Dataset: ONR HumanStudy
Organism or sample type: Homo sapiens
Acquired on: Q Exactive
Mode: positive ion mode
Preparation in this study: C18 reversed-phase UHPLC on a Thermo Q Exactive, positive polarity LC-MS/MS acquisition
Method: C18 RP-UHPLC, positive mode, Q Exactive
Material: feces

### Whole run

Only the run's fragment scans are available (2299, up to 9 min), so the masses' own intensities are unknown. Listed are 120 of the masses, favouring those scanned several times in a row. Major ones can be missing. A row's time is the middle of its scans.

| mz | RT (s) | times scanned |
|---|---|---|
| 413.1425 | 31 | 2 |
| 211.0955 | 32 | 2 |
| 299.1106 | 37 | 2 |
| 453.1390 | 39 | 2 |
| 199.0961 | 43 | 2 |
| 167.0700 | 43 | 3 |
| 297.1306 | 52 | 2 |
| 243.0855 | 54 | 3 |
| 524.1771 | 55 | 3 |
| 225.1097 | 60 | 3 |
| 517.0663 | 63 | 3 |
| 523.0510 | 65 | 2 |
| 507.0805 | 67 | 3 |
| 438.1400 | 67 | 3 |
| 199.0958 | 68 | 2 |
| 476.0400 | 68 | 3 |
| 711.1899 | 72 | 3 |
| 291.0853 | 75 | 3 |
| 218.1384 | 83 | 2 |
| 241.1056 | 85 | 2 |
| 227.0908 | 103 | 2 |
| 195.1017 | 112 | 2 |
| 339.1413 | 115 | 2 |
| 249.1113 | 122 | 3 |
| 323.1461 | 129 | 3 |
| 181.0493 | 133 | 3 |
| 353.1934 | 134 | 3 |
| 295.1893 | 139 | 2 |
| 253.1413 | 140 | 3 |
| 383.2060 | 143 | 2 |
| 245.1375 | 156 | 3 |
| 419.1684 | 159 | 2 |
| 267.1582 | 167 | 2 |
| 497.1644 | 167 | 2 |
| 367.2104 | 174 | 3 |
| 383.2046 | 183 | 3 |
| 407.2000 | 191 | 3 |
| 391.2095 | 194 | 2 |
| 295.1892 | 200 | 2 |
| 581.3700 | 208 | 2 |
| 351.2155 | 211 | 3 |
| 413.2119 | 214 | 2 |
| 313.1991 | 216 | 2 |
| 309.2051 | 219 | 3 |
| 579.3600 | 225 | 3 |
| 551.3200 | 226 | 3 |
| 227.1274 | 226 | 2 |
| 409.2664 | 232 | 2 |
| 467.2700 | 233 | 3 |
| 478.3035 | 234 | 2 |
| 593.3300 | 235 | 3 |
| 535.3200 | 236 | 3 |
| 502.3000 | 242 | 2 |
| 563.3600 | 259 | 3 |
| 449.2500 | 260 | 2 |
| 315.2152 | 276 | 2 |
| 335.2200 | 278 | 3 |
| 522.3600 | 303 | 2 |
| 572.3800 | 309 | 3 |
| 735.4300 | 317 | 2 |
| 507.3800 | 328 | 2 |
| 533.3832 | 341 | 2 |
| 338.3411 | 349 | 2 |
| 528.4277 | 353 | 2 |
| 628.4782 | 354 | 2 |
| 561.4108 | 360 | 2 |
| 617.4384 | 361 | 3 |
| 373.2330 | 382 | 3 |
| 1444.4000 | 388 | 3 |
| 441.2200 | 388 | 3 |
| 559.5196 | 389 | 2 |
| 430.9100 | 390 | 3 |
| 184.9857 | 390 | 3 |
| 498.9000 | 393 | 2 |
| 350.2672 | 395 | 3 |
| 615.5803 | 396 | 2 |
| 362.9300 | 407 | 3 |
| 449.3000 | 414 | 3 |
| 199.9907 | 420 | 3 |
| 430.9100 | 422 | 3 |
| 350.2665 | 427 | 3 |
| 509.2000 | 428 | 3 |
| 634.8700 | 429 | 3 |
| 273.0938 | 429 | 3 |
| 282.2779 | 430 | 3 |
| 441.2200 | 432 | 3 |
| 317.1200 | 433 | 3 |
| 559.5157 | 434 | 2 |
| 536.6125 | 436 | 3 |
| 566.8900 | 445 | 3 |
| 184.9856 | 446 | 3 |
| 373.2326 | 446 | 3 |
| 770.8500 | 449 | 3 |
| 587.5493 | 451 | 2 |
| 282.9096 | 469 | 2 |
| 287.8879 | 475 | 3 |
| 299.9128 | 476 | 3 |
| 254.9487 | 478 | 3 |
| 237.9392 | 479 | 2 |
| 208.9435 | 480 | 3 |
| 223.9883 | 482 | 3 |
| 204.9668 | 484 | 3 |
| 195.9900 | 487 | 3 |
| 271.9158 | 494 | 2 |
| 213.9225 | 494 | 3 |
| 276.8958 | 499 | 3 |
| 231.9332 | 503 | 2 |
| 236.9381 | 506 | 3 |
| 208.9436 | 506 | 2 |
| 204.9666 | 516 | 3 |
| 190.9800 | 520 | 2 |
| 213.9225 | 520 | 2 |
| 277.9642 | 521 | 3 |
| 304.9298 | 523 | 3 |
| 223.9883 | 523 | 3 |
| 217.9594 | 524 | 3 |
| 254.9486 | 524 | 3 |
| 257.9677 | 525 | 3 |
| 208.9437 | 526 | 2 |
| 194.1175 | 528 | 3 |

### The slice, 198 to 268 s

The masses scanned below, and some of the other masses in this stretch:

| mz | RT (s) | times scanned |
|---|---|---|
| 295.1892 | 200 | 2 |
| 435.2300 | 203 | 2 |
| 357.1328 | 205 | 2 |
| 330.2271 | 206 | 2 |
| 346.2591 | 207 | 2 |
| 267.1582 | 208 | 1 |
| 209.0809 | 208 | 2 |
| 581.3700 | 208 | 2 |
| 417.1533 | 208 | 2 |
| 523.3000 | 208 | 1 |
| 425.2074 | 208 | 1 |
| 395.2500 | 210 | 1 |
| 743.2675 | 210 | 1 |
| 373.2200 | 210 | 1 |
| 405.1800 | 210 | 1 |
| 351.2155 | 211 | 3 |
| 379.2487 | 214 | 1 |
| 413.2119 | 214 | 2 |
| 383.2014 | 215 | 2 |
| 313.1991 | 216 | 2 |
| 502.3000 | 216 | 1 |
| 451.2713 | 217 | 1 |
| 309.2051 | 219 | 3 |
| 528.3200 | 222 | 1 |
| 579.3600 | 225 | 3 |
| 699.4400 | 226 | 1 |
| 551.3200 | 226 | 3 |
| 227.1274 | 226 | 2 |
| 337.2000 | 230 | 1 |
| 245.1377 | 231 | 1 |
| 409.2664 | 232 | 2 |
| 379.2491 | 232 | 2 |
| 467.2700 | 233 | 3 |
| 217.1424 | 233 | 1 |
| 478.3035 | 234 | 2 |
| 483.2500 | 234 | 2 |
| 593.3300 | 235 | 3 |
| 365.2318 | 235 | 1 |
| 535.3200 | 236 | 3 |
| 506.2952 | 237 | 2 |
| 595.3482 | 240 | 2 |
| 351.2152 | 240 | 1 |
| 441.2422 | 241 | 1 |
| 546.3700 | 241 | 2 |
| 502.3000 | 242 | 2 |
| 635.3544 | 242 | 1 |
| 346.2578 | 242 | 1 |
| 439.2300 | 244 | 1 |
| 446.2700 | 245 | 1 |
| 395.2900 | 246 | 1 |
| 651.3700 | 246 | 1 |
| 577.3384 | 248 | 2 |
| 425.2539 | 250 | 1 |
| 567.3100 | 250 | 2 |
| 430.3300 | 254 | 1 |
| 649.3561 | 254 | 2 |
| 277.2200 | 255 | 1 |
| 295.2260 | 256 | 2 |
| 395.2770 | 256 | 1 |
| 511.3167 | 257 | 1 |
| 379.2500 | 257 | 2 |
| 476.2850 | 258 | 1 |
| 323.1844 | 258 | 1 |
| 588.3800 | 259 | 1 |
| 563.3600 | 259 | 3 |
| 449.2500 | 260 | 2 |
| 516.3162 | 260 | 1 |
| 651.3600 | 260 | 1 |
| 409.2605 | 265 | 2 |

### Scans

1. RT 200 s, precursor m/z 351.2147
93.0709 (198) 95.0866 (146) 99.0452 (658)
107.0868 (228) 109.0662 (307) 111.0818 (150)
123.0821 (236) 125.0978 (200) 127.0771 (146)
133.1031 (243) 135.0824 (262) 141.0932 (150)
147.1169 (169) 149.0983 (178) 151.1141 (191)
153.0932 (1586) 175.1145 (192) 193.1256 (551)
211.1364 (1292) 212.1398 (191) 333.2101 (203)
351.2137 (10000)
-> Composition C20H31O5+; not identified further. This scan alone may not settle the call.

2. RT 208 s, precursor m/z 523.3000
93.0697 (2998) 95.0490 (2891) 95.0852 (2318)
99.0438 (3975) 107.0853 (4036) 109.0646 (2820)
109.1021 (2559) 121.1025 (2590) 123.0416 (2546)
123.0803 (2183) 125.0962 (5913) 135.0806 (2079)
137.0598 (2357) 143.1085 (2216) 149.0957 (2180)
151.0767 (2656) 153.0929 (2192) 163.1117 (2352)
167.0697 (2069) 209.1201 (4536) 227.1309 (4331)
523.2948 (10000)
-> Low-mass fragments fit 109.1021 C8H13+, 107.0853 C8H11+, 95.0852 C7H11+, 93.0697 C7H9+.

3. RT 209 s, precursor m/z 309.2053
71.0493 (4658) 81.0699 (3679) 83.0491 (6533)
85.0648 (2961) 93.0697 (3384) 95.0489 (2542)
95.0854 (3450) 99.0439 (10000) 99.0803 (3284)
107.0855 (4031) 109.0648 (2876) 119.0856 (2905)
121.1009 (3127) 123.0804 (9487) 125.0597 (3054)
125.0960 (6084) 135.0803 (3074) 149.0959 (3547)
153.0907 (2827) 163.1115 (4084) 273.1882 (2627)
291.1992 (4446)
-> Fragment formulas: 163.1115 C11H15O+, 107.0855 C8H11+, 99.0439 C5H7O2+, 83.0491 C5H7O+, 81.0699 C6H9+, 71.0493 C4H7O+. Composition C18H29O4+; not identified further.

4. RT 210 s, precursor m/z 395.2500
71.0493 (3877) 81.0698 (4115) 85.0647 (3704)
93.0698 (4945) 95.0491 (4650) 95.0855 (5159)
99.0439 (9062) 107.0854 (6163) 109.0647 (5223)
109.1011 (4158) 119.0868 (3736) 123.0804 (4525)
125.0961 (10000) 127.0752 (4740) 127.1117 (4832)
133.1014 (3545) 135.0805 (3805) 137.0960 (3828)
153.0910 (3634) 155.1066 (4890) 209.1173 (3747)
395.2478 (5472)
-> Low-mass fragments fit 109.1011 C8H13+, 107.0854 C8H11+, 95.0855 C7H11+, 93.0698 C7H9+, 81.0698 C6H9+.

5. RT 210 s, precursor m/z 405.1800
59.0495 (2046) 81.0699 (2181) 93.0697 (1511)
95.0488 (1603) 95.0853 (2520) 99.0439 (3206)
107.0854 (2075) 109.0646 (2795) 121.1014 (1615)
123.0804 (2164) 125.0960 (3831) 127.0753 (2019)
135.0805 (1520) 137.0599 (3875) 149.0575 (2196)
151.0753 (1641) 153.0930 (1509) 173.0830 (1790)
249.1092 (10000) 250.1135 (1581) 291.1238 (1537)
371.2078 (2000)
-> Low-mass fragments fit 107.0854 C8H11+, 95.0853 C7H11+, 93.0697 C7H9+, 81.0699 C6H9+, 59.0495 C3H7O+.

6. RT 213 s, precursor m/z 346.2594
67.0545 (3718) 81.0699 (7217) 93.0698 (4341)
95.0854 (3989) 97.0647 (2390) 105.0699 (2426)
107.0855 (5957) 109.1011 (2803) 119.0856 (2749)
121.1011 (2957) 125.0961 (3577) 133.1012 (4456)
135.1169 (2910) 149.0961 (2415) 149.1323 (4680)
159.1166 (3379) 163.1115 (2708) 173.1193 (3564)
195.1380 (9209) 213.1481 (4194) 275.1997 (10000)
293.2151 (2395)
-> Peaks explained: 275.1997 C18H27O2+, 149.1323 C11H17+, 107.0855 C8H11+, 81.0699 C6H9+. Composition C18H36NO5+; not identified further. Class: Fatty Acyls.

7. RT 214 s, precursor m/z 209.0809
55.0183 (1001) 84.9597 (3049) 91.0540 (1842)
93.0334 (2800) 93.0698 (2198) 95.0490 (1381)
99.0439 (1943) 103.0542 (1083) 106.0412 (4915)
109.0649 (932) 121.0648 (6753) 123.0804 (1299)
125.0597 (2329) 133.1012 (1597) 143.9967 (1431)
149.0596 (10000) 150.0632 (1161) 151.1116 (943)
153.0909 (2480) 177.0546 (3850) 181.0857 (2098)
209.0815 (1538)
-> Assigned product ions: 177.0546 C10H9O3+, 149.0596 C9H9O2+, 121.0648 C8H9O+, 93.0334 C6H5O+. Composition C11H13O4+; not identified further.

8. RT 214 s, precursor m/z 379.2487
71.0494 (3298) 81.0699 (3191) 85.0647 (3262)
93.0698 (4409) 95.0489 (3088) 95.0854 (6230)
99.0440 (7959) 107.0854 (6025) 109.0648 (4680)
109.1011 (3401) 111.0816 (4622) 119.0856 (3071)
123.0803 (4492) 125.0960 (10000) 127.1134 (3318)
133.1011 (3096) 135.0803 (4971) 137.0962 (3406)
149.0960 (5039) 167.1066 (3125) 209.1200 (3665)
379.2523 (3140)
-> Assigned ions: 111.0816 C7H11O+, 109.0648 C7H9O+, 107.0854 C8H11+, 99.0440 C5H7O2+, 95.0854 C7H11+, 93.0698 C7H9+. Ion C22H35O5+, likely [M+H]+ of C22H34O5; structure open.

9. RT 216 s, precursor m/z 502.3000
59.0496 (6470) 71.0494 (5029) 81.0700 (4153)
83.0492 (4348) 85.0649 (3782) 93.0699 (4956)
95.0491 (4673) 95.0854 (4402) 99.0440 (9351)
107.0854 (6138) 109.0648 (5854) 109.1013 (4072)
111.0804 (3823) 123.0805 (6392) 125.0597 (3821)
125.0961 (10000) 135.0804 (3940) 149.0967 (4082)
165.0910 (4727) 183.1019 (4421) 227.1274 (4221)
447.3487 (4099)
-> Formula candidates: C25H44NO9+ 0.44. Low-mass fragments fit 107.0854 C8H11+, 95.0854 C7H11+, 93.0699 C7H9+, 81.0700 C6H9+, 59.0496 C3H7O+.

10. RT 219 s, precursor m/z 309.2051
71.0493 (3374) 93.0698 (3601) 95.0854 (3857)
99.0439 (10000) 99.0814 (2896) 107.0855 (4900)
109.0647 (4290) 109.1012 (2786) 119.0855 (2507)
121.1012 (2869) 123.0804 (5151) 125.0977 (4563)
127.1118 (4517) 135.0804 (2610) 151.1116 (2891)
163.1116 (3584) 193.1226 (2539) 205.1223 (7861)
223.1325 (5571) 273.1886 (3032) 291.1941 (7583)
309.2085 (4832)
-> Fragment formulas: 291.1941 C18H27O3+, 223.1325 C13H19O3+, 205.1223 C13H17O2+, 99.0439 C5H7O2+. Composition C18H29O4+; not identified further.

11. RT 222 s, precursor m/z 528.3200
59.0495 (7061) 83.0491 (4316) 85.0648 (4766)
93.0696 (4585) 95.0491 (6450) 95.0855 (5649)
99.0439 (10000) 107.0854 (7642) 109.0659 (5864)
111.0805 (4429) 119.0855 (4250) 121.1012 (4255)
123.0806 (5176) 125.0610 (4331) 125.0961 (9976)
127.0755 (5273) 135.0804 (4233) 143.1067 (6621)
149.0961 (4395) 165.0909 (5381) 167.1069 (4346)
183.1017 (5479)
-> Low-mass fragments fit 109.0659 C7H9O+, 107.0854 C8H11+, 95.0855 C7H11+, 93.0696 C7H9+, 59.0495 C3H7O+.

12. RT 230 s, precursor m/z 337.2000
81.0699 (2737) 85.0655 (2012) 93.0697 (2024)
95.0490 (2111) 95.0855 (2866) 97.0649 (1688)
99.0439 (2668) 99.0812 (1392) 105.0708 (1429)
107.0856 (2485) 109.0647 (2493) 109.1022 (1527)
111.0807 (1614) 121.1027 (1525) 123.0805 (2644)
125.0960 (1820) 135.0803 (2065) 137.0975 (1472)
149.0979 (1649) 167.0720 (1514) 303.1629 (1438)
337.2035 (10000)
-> Fragments: 109.0647 C7H9O+, 107.0856 C8H11+, 99.0439 C5H7O2+, 95.0855 C7H11+, 95.0490 C6H7O+, 81.0699 C6H9+. Level 4: C19H29O5+.

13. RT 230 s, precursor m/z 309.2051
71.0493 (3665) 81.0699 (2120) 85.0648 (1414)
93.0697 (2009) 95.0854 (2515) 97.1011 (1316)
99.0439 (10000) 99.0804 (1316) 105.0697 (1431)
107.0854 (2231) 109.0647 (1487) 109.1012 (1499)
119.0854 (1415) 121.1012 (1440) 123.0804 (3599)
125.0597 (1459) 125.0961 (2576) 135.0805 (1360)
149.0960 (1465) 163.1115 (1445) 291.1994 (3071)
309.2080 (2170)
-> Fragments: 107.0854 C8H11+, 99.0439 C5H7O2+, 95.0854 C7H11+, 93.0697 C7H9+, 81.0699 C6H9+, 71.0493 C4H7O+. Composition C18H29O4+; not identified further.

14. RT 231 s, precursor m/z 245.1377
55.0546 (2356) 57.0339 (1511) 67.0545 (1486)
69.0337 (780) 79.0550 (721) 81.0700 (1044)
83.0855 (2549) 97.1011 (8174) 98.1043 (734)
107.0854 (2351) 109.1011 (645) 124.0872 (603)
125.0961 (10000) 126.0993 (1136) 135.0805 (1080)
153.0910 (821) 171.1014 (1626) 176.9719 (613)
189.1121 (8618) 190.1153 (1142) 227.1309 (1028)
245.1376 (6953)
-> Composition C12H21O5+; not identified further.

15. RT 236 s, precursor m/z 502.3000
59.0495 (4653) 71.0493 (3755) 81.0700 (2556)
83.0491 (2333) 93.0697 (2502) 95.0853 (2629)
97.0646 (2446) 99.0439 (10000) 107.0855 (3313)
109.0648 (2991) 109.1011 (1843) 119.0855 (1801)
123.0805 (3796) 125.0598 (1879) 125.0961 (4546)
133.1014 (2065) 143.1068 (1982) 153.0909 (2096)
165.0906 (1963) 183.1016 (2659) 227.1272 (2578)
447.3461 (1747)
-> Composition C25H44NO9+; not identified further. This ion alone may not settle the call.

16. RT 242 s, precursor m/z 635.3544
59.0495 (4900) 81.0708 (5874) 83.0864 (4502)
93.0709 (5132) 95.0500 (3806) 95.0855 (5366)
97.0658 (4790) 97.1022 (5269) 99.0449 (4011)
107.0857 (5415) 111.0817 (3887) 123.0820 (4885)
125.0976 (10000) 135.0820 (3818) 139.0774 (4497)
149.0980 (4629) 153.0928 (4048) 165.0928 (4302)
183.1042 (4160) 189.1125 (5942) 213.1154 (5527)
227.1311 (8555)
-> Low-mass fragments fit 107.0857 C8H11+, 97.1022 C7H13+, 95.0855 C7H11+, 93.0709 C7H9+, 81.0708 C6H9+.

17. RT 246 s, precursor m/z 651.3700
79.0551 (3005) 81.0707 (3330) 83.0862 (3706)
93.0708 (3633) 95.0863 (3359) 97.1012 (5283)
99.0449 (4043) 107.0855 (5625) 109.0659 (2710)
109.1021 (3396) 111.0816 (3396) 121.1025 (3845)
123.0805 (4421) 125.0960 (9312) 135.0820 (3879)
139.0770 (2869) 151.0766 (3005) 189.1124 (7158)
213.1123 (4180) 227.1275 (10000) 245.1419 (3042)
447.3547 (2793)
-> Best ion formula, uncertain: C33H56NaO11+. This scan alone may not settle the call.

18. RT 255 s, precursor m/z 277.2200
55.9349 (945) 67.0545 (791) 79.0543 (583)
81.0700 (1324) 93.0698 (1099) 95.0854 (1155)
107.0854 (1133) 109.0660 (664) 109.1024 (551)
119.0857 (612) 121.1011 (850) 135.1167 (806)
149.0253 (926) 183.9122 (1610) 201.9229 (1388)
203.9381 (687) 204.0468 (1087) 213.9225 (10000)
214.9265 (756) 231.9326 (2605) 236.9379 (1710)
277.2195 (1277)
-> Low-mass fragments fit 67.0545 C5H7+.

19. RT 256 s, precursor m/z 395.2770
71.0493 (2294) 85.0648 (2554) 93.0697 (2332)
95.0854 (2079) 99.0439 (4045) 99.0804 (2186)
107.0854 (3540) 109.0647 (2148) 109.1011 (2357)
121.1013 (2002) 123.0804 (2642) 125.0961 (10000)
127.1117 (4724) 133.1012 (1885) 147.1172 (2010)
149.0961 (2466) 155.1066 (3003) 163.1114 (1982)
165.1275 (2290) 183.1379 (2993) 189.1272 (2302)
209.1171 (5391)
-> Peaks explained: 209.1171 C12H17O3+, 127.1117 C8H15O+, 107.0854 C8H11+, 99.0439 C5H7O2+. Ion C23H39O5+, likely [M+H]+ of C23H38O5; structure open.

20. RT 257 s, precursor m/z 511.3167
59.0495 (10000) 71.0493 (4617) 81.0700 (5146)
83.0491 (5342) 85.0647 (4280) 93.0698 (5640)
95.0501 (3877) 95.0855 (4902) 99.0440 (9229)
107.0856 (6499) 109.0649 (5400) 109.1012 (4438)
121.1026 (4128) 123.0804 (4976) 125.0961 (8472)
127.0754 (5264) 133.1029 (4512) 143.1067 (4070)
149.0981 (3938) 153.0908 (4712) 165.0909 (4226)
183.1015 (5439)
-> Formula candidates: C30H43N2O5+ 0.21. Low-mass fragments fit 107.0856 C8H11+, 95.0855 C7H11+, 93.0698 C7H9+, 81.0700 C6H9+, 59.0495 C3H7O+.

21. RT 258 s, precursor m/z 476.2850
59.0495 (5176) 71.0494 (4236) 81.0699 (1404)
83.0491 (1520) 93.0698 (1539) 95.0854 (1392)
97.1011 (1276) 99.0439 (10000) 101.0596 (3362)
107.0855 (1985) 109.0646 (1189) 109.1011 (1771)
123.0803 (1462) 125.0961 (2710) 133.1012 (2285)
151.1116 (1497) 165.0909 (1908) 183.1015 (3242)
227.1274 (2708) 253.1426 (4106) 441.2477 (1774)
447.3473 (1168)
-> Assigned product ions: 253.1426 C14H21O4+, 183.1015 C10H15O3+, 101.0596 C5H9O2+, 99.0439 C5H7O2+, 71.0494 C4H7O+, 59.0495 C3H7O+. Ion C23H42NO9+, likely [M+NH4]+ of C23H38O9; structure open.

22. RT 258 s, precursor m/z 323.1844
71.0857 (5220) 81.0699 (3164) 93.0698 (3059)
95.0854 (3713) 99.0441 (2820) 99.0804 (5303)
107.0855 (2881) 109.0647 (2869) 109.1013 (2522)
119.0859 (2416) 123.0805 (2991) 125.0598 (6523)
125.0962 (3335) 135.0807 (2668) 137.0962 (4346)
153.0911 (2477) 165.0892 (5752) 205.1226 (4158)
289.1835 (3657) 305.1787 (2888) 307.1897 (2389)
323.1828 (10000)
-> Low-mass fragments fit 107.0855 C8H11+, 95.0854 C7H11+, 93.0698 C7H9+, 81.0699 C6H9+, 71.0857 C5H11+.

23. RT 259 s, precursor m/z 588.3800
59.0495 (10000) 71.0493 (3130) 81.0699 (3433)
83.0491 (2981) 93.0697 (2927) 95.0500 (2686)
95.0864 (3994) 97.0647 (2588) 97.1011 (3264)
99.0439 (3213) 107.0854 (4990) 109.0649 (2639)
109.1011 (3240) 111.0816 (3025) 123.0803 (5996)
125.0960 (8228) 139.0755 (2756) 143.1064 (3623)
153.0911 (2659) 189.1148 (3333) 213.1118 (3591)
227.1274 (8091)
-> Formula candidates: C34H55NO5P+ 0.11. Low-mass fragments fit 107.0854 C8H11+, 97.1011 C7H13+, 95.0864 C7H11+, 81.0699 C6H9+, 59.0495 C3H7O+.

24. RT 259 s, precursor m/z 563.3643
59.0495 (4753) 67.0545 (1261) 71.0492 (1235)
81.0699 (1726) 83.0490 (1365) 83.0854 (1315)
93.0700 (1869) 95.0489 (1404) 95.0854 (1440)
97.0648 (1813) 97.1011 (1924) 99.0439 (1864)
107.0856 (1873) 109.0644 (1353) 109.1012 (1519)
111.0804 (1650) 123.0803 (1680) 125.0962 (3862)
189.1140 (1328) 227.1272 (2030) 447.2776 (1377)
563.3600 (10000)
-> Low-mass fragments fit 107.0856 C8H11+, 97.1011 C7H13+, 93.0700 C7H9+, 81.0699 C6H9+, 59.0495 C3H7O+.

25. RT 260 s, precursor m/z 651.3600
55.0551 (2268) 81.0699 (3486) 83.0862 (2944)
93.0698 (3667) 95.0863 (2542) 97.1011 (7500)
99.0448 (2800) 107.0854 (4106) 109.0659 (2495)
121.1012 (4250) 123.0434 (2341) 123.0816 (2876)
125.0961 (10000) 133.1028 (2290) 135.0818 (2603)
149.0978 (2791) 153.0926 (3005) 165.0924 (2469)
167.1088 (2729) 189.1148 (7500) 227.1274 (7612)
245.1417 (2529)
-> Low-mass fragments fit 107.0854 C8H11+, 97.1011 C7H13+, 93.0698 C7H9+, 83.0862 C6H11+, 81.0699 C6H9+.

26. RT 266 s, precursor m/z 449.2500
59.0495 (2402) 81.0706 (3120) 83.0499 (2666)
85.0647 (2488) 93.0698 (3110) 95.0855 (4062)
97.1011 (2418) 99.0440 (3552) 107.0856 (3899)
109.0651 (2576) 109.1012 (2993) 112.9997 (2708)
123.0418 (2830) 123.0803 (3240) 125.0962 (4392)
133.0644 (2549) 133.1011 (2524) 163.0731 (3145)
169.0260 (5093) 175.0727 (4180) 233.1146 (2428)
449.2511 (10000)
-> Assigned ions: 175.0727 C9H12NaO2+, 107.0856 C8H11+, 95.0855 C7H11+. Best ion formula, uncertain: C23H38NaO7+.

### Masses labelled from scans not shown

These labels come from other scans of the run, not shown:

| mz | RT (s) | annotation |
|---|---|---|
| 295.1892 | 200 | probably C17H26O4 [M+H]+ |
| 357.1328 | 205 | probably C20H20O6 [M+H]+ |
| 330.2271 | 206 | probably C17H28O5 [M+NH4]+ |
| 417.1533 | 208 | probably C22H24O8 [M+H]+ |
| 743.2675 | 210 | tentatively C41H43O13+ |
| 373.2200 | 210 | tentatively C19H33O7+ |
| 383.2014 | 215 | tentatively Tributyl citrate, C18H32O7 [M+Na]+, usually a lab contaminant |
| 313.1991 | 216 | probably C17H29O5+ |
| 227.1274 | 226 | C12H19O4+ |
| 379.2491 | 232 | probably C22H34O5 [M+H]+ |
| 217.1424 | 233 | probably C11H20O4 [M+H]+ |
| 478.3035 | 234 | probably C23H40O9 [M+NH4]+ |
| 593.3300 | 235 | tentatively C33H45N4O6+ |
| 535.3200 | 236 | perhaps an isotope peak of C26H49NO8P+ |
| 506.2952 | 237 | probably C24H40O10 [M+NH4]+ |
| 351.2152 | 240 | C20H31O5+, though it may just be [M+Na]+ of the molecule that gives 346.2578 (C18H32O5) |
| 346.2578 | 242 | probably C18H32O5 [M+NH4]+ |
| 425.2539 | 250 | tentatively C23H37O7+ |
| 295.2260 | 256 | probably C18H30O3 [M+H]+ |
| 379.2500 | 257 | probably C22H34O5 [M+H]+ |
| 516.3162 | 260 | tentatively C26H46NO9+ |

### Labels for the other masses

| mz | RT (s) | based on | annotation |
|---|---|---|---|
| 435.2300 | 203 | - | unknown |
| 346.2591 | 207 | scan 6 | C18H36NO5+ |
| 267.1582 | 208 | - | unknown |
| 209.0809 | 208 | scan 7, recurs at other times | C11H13O4+ (perhaps background, or a peak's tail) |
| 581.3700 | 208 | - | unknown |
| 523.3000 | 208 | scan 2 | unknown |
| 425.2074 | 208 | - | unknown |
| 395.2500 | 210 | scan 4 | unknown |
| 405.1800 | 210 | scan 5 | unknown |
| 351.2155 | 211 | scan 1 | probably C20H31O5+ |
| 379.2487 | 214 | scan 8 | probably C22H34O5 [M+H]+ |
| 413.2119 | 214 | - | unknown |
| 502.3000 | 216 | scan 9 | unknown |
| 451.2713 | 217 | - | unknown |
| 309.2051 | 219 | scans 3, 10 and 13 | C18H29O4+ |
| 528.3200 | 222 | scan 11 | unknown |
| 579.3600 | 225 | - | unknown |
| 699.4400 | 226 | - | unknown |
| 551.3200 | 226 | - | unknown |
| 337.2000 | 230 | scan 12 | C19H29O5+ |
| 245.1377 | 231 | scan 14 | C12H21O5+ |
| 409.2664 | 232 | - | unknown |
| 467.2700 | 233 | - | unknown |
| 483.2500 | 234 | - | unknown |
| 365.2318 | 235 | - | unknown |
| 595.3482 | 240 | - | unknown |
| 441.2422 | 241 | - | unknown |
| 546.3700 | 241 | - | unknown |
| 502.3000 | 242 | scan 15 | probably C25H44NO9+ |
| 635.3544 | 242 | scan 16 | unknown |
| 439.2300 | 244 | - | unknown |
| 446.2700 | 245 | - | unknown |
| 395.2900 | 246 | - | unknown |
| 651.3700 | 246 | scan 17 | tentatively C33H56NaO11+ |
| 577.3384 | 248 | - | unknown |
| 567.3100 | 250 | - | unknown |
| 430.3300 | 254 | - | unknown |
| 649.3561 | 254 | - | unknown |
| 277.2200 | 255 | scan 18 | unknown |
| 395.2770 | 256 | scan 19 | probably C23H38O5 [M+H]+ |
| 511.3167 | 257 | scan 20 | unknown |
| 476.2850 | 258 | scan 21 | probably C23H38O9 [M+NH4]+ |
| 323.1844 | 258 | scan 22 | unknown |
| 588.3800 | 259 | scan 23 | unknown |
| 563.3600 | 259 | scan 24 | unknown |
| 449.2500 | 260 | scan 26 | tentatively C23H38NaO7+ |
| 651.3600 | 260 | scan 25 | unknown |
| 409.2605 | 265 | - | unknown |